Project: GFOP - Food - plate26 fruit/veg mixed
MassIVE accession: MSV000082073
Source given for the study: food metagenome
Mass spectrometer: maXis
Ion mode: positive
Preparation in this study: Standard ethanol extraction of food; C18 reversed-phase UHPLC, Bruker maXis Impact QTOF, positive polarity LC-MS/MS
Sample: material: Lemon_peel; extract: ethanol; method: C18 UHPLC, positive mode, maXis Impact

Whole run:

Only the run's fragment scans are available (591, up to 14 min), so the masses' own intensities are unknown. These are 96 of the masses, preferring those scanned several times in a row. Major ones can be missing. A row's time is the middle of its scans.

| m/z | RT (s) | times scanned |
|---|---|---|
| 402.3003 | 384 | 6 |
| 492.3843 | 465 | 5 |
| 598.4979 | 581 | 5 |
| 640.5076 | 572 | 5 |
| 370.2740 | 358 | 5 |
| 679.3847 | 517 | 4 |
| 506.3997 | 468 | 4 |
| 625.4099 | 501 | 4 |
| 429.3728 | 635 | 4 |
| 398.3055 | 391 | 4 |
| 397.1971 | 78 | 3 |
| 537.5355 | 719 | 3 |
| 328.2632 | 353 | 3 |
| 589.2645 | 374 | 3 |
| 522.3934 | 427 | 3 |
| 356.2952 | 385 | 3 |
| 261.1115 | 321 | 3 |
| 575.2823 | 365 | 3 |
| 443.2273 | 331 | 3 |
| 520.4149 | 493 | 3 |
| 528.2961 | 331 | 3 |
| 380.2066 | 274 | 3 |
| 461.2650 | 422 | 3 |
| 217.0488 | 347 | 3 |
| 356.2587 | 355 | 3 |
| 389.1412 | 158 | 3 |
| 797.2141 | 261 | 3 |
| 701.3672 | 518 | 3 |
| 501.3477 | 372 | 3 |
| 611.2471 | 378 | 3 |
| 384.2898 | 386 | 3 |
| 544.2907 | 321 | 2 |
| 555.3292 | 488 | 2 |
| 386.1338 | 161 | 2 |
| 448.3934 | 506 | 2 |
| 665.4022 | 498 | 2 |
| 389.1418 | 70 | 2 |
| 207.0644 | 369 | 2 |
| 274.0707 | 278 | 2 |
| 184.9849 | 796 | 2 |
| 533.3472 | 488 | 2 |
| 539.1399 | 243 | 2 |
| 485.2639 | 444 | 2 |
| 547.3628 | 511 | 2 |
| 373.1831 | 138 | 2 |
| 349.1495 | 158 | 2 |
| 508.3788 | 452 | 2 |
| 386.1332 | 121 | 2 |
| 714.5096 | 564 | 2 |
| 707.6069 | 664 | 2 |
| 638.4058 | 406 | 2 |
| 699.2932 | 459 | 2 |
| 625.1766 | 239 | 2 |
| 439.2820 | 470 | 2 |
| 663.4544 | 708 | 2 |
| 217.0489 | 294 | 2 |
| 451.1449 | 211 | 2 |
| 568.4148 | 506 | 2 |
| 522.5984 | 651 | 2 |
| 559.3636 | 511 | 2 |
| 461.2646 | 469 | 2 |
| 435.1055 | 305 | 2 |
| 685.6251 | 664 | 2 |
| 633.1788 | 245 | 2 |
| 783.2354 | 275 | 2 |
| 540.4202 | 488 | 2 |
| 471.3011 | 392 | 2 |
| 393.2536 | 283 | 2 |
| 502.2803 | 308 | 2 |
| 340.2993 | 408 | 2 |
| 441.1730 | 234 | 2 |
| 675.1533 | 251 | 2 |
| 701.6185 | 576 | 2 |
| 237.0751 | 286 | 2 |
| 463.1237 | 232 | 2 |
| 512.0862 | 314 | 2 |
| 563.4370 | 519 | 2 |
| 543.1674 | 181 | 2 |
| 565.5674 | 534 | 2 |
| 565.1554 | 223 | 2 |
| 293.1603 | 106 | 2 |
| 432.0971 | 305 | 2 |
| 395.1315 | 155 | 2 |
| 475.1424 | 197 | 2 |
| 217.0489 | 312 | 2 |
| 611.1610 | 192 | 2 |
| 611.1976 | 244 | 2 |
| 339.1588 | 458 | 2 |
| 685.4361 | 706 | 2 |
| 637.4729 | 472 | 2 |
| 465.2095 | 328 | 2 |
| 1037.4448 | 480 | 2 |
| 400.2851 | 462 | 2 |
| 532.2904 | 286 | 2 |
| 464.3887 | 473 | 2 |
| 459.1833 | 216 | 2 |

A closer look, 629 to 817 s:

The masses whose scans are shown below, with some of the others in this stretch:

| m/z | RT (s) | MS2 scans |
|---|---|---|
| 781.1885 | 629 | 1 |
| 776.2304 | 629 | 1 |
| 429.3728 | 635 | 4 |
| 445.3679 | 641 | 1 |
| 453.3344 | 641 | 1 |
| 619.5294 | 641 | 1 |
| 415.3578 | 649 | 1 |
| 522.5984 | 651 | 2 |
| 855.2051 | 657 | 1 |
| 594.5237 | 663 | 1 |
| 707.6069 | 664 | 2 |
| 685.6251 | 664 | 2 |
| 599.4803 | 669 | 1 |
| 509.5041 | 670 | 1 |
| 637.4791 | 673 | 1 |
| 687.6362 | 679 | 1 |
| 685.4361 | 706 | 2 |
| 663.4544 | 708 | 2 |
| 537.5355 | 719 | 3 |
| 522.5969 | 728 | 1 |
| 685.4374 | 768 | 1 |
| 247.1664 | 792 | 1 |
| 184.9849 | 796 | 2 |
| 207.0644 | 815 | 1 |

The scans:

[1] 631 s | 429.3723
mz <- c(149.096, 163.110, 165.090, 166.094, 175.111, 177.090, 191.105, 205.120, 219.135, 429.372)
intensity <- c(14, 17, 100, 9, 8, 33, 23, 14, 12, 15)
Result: Tentative composition C29H49O2+. Estimated probability 0.58.
Peaks: 149.096 C10H13O+; 163.110 C11H15O+; 165.090 C10H13O2+; 175.111 C12H15O+; 177.090 C11H13O2+; 191.105 C12H15O2+; 205.120 C13H17O2+; 429.372 C29H49O2+ (precursor)

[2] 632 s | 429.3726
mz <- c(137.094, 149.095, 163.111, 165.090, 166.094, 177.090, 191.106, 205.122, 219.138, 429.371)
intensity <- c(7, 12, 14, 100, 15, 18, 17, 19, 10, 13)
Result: The ion is C29H49O2+. Estimated probability 0.99. Likely class: Prenol lipids.
Peaks: 149.095 C10H13O+; 163.111 C11H15O+; 165.090 C10H13O2+; 177.090 C11H13O2+; 191.106 C12H15O2+; 205.122 C13H17O2+; 219.138 C14H19O2+; 429.371 C29H49O2+ (precursor)
Structure candidates, most likely first: Cc1c(C)c2c(c(C)c1O)C=CC(C)(CCCC(C)CCCC(C)CCCC(C)C)O2 as [M+H]+, p=0.12; Tocopherylquinone, CC1=C(C)C(=O)C(CCC(C)(O)CCCC(C)CCCC(C)CCCC(C)C)=C(C)C1=O as [M+H-H2O]+, p=0.09; Cc1c(C)c2c(c(C)c1O)CCC(C)(CCCC(C)CCCC(C)CCCC(C)(C)O)O2 as [M+H-H2O]+, p=0.04; 13-hydroxy-alpha-tocopherol, Cc1c(C)c2c(c(C)c1O)CCC(C)(CCCC(C)CCCC(C)CCCC(C)CO)O2 as [M+H-H2O]+, p=0.03; not listed, p=0.72

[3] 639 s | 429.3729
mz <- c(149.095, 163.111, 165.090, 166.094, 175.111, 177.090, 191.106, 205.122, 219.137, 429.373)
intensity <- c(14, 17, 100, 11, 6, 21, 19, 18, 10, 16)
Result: The ion is C29H49O2+. Estimated probability 0.99.
Peaks: 149.095 C10H13O+; 163.111 C11H15O+; 165.090 C10H13O2+; 175.111 C12H15O+; 177.090 C11H13O2+; 191.106 C12H15O2+; 205.122 C13H17O2+; 219.137 C14H19O2+; 429.373 C29H49O2+ (precursor)

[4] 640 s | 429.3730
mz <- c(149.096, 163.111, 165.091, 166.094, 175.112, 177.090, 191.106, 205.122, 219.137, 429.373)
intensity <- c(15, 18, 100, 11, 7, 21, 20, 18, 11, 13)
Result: The ion is C29H49O2+. Estimated probability 0.99. Likely class: Prenol lipids.
Peaks: 149.096 C10H13O+; 163.111 C11H15O+; 165.091 C10H13O2+; 175.112 C12H15O+; 177.090 C11H13O2+; 191.106 C12H15O2+; 205.122 C13H17O2+; 219.137 C14H19O2+; 429.373 C29H49O2+ (precursor)
Structure candidates, most likely first: Cc1c(C)c2c(c(C)c1O)C=CC(C)(CCCC(C)CCCC(C)CCCC(C)C)O2 as [M+H]+, p=0.12; Tocopherylquinone, CC1=C(C)C(=O)C(CCC(C)(O)CCCC(C)CCCC(C)CCCC(C)C)=C(C)C1=O as [M+H-H2O]+, p=0.09; Cc1c(C)c2c(c(C)c1O)CCC(C)(CCCC(C)CCCC(C)CCCC(C)(C)O)O2 as [M+H-H2O]+, p=0.04; 13-hydroxy-alpha-tocopherol, Cc1c(C)c2c(c(C)c1O)CCC(C)(CCCC(C)CCCC(C)CCCC(C)CO)O2 as [M+H-H2O]+, p=0.03; not listed, p=0.72

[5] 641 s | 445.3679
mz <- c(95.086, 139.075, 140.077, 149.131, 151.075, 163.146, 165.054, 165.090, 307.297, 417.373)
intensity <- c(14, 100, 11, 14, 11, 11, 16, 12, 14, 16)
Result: The ion is C29H49O3+. Estimated probability 0.98.
Peaks: 95.086 C7H11+; 139.075 C8H11O2+; 149.131 C11H17+; 151.075 C9H11O2+; 163.146 C12H19+; 165.054 C9H9O3+; 165.090 C10H13O2+; 307.297 C21H39O+; 417.373 C28H49O2+
Structure candidates for C29H48O3 [M+H]+, most likely first: Cc1c(C)c2c(c(C=O)c1O)CCC(C)(CCCC(C)CCCC(C)CCCC(C)C)O2, p=0.08; CC(=CCC1=C(C)C(=O)C2(C)OC2(C)C1=O)CCCC(C)CCCC(C)CCCC(C)C, p=0.04; not listed, p=0.88

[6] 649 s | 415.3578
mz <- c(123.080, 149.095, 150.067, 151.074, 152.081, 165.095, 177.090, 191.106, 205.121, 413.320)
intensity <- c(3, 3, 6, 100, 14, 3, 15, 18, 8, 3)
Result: Tentative composition C28H47O2+. Estimated probability 0.87.
Peaks: 151.074 C9H11O2+; 177.090 C11H13O2+; 191.106 C12H15O2+; 205.121 C13H17O2+
Structure candidates for C28H46O2 [M+H]+, most likely first: CC(C)=CCCC(C)CCCC(C)CCCC1(C)CCc2cc(O)c(C)c(C)c2O1, p=0.28; CC(C)=CCCC(C)CCCC(C)CCCC1(C)CCc2c(C)c(O)cc(C)c2O1, p=0.13; not listed, p=0.59

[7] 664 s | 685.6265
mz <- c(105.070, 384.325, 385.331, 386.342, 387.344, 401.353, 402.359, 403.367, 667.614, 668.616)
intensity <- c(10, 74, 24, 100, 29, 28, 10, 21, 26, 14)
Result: Tentative composition C44H81N2O3+. Estimated probability 0.59.
Peaks: 105.070 C8H9+; 384.325 C26H42NO+; 386.342 C26H44NO+; 401.353 C26H45N2O+; 403.367 C26H47N2O+; 667.614 C44H79N2O2+
Structure candidates for C44H80N2O3 [M+H]+, most likely first: CCCCCCCCCCCCCCCCCC(=O)NCc1cccc(CNC(=O)CCCCCCCCCCC(O)CCCCCC)c1, p=0.26; not listed, p=0.74

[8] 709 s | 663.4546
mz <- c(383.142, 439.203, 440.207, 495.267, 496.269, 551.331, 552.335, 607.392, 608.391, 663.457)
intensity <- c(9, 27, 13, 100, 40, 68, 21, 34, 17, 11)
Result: Putatively Tris(2,4-di-tert-butylphenyl)phosphate (C42H63O4P, [M+H]+): CC(C)(C)c1ccc(OP(=O)(Oc2ccc(C(C)(C)C)cc2C(C)(C)C)Oc2ccc(C(C)(C)C)cc2C(C)(C)C)c(C(C)(C)C)c1. Belongs to Organic acids and derivatives > Organic phosphoric acids and derivatives.
Peaks: 383.142 C22H24O4P+; 439.203 C26H32O4P+; 495.267 C30H40O4P+; 551.331 C34H48O4P+; 607.392 C38H56O4P+; 663.457 C42H64O4P+ (precursor)

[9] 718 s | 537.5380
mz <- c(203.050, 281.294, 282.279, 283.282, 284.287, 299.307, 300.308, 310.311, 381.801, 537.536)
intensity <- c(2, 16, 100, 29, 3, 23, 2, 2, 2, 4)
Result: Tentatively N-[2-(hexadecanoylamino)ethyl]hexadecanamide, CCCCCCCCCCCCCCCC(=O)NCCNC(=O)CCCCCCCCCCCCCCC or a related isomer (C34H68N2O2, [M+H]+). Estimated probability 0.68. Likely class: Fatty Acyls.
Peaks: 281.294 C18H37N2+; 282.279 C18H36NO+; 299.307 C18H39N2O+; 537.536 C34H69N2O2+ (precursor)

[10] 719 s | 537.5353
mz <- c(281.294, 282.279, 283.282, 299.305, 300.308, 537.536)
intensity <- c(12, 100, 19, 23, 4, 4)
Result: Tentatively N-[2-(hexadecanoylamino)ethyl]hexadecanamide, CCCCCCCCCCCCCCCC(=O)NCCNC(=O)CCCCCCCCCCCCCCC or a related isomer (C34H68N2O2, [M+H]+). Estimated probability 0.68. Likely class: Fatty Acyls.
Peaks: 281.294 C18H37N2+; 282.279 C18H36NO+; 299.305 C18H39N2O+; 537.536 C34H69N2O2+ (precursor)

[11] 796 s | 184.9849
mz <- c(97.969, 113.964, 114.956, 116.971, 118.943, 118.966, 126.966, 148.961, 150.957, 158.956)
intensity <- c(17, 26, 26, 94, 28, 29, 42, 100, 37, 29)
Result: Likely inorganic or metal-containing ion. Estimated probability 0.80.

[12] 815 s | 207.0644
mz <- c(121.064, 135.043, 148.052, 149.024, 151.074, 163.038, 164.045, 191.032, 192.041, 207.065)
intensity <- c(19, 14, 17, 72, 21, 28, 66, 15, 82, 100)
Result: [M+H]+ of Citropten (C11H10O4); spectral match. COc1cc(OC)c2ccc(=O)oc2c1. Belongs to Coumarins and derivatives.
Peaks: 121.064 C8H9O+; 135.043 C8H7O2+; 149.024 C8H5O3+; 151.074 C9H11O2+; 163.038 C9H7O3+; 191.032 C10H7O4+; 207.065 C11H11O4+ (precursor)

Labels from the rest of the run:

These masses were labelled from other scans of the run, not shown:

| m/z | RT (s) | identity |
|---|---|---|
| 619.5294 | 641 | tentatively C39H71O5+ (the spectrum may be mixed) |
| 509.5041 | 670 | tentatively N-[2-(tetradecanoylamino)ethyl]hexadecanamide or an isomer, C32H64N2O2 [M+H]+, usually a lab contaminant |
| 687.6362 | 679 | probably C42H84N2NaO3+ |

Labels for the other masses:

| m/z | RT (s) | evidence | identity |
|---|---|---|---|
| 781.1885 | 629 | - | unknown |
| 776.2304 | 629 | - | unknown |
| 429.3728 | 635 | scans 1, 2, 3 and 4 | tentatively C29H49O2+ |
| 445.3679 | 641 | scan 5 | C29H49O3+ |
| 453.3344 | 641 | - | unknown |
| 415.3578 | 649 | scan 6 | tentatively C28H47O2+ |
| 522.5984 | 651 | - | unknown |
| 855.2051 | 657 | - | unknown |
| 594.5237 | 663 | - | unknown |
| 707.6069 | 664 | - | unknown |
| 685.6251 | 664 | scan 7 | tentatively C44H81N2O3+ |
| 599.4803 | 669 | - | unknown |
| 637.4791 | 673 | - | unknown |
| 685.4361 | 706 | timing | probably [M+Na]+ of the molecule that gives 663.4544 (putatively Tris(2,4-di-tert-butylphenyl)phosphate), usually a lab contaminant |
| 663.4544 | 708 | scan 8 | putatively Tris(2,4-di-tert-butylphenyl)phosphate, C42H63O4P [M+H]+, usually a lab contaminant |
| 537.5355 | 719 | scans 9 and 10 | tentatively N-[2-(hexadecanoylamino)ethyl]hexadecanamide or an isomer, C34H68N2O2 [M+H]+, usually a lab contaminant |
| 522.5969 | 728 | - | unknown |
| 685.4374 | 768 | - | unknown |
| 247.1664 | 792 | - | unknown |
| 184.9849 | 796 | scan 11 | probably an inorganic or metal-containing ion |
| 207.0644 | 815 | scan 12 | putatively Citropten, C11H10O4 [M+H]+ |

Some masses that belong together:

- At 708 s, 2 masses probably come from one molecule, putatively Tris(2,4-di-tert-butylphenyl)phosphate (C42H63O4P), usually a lab contaminant: 663.4544 [M+H]+ and 685.4361 [M+Na]+.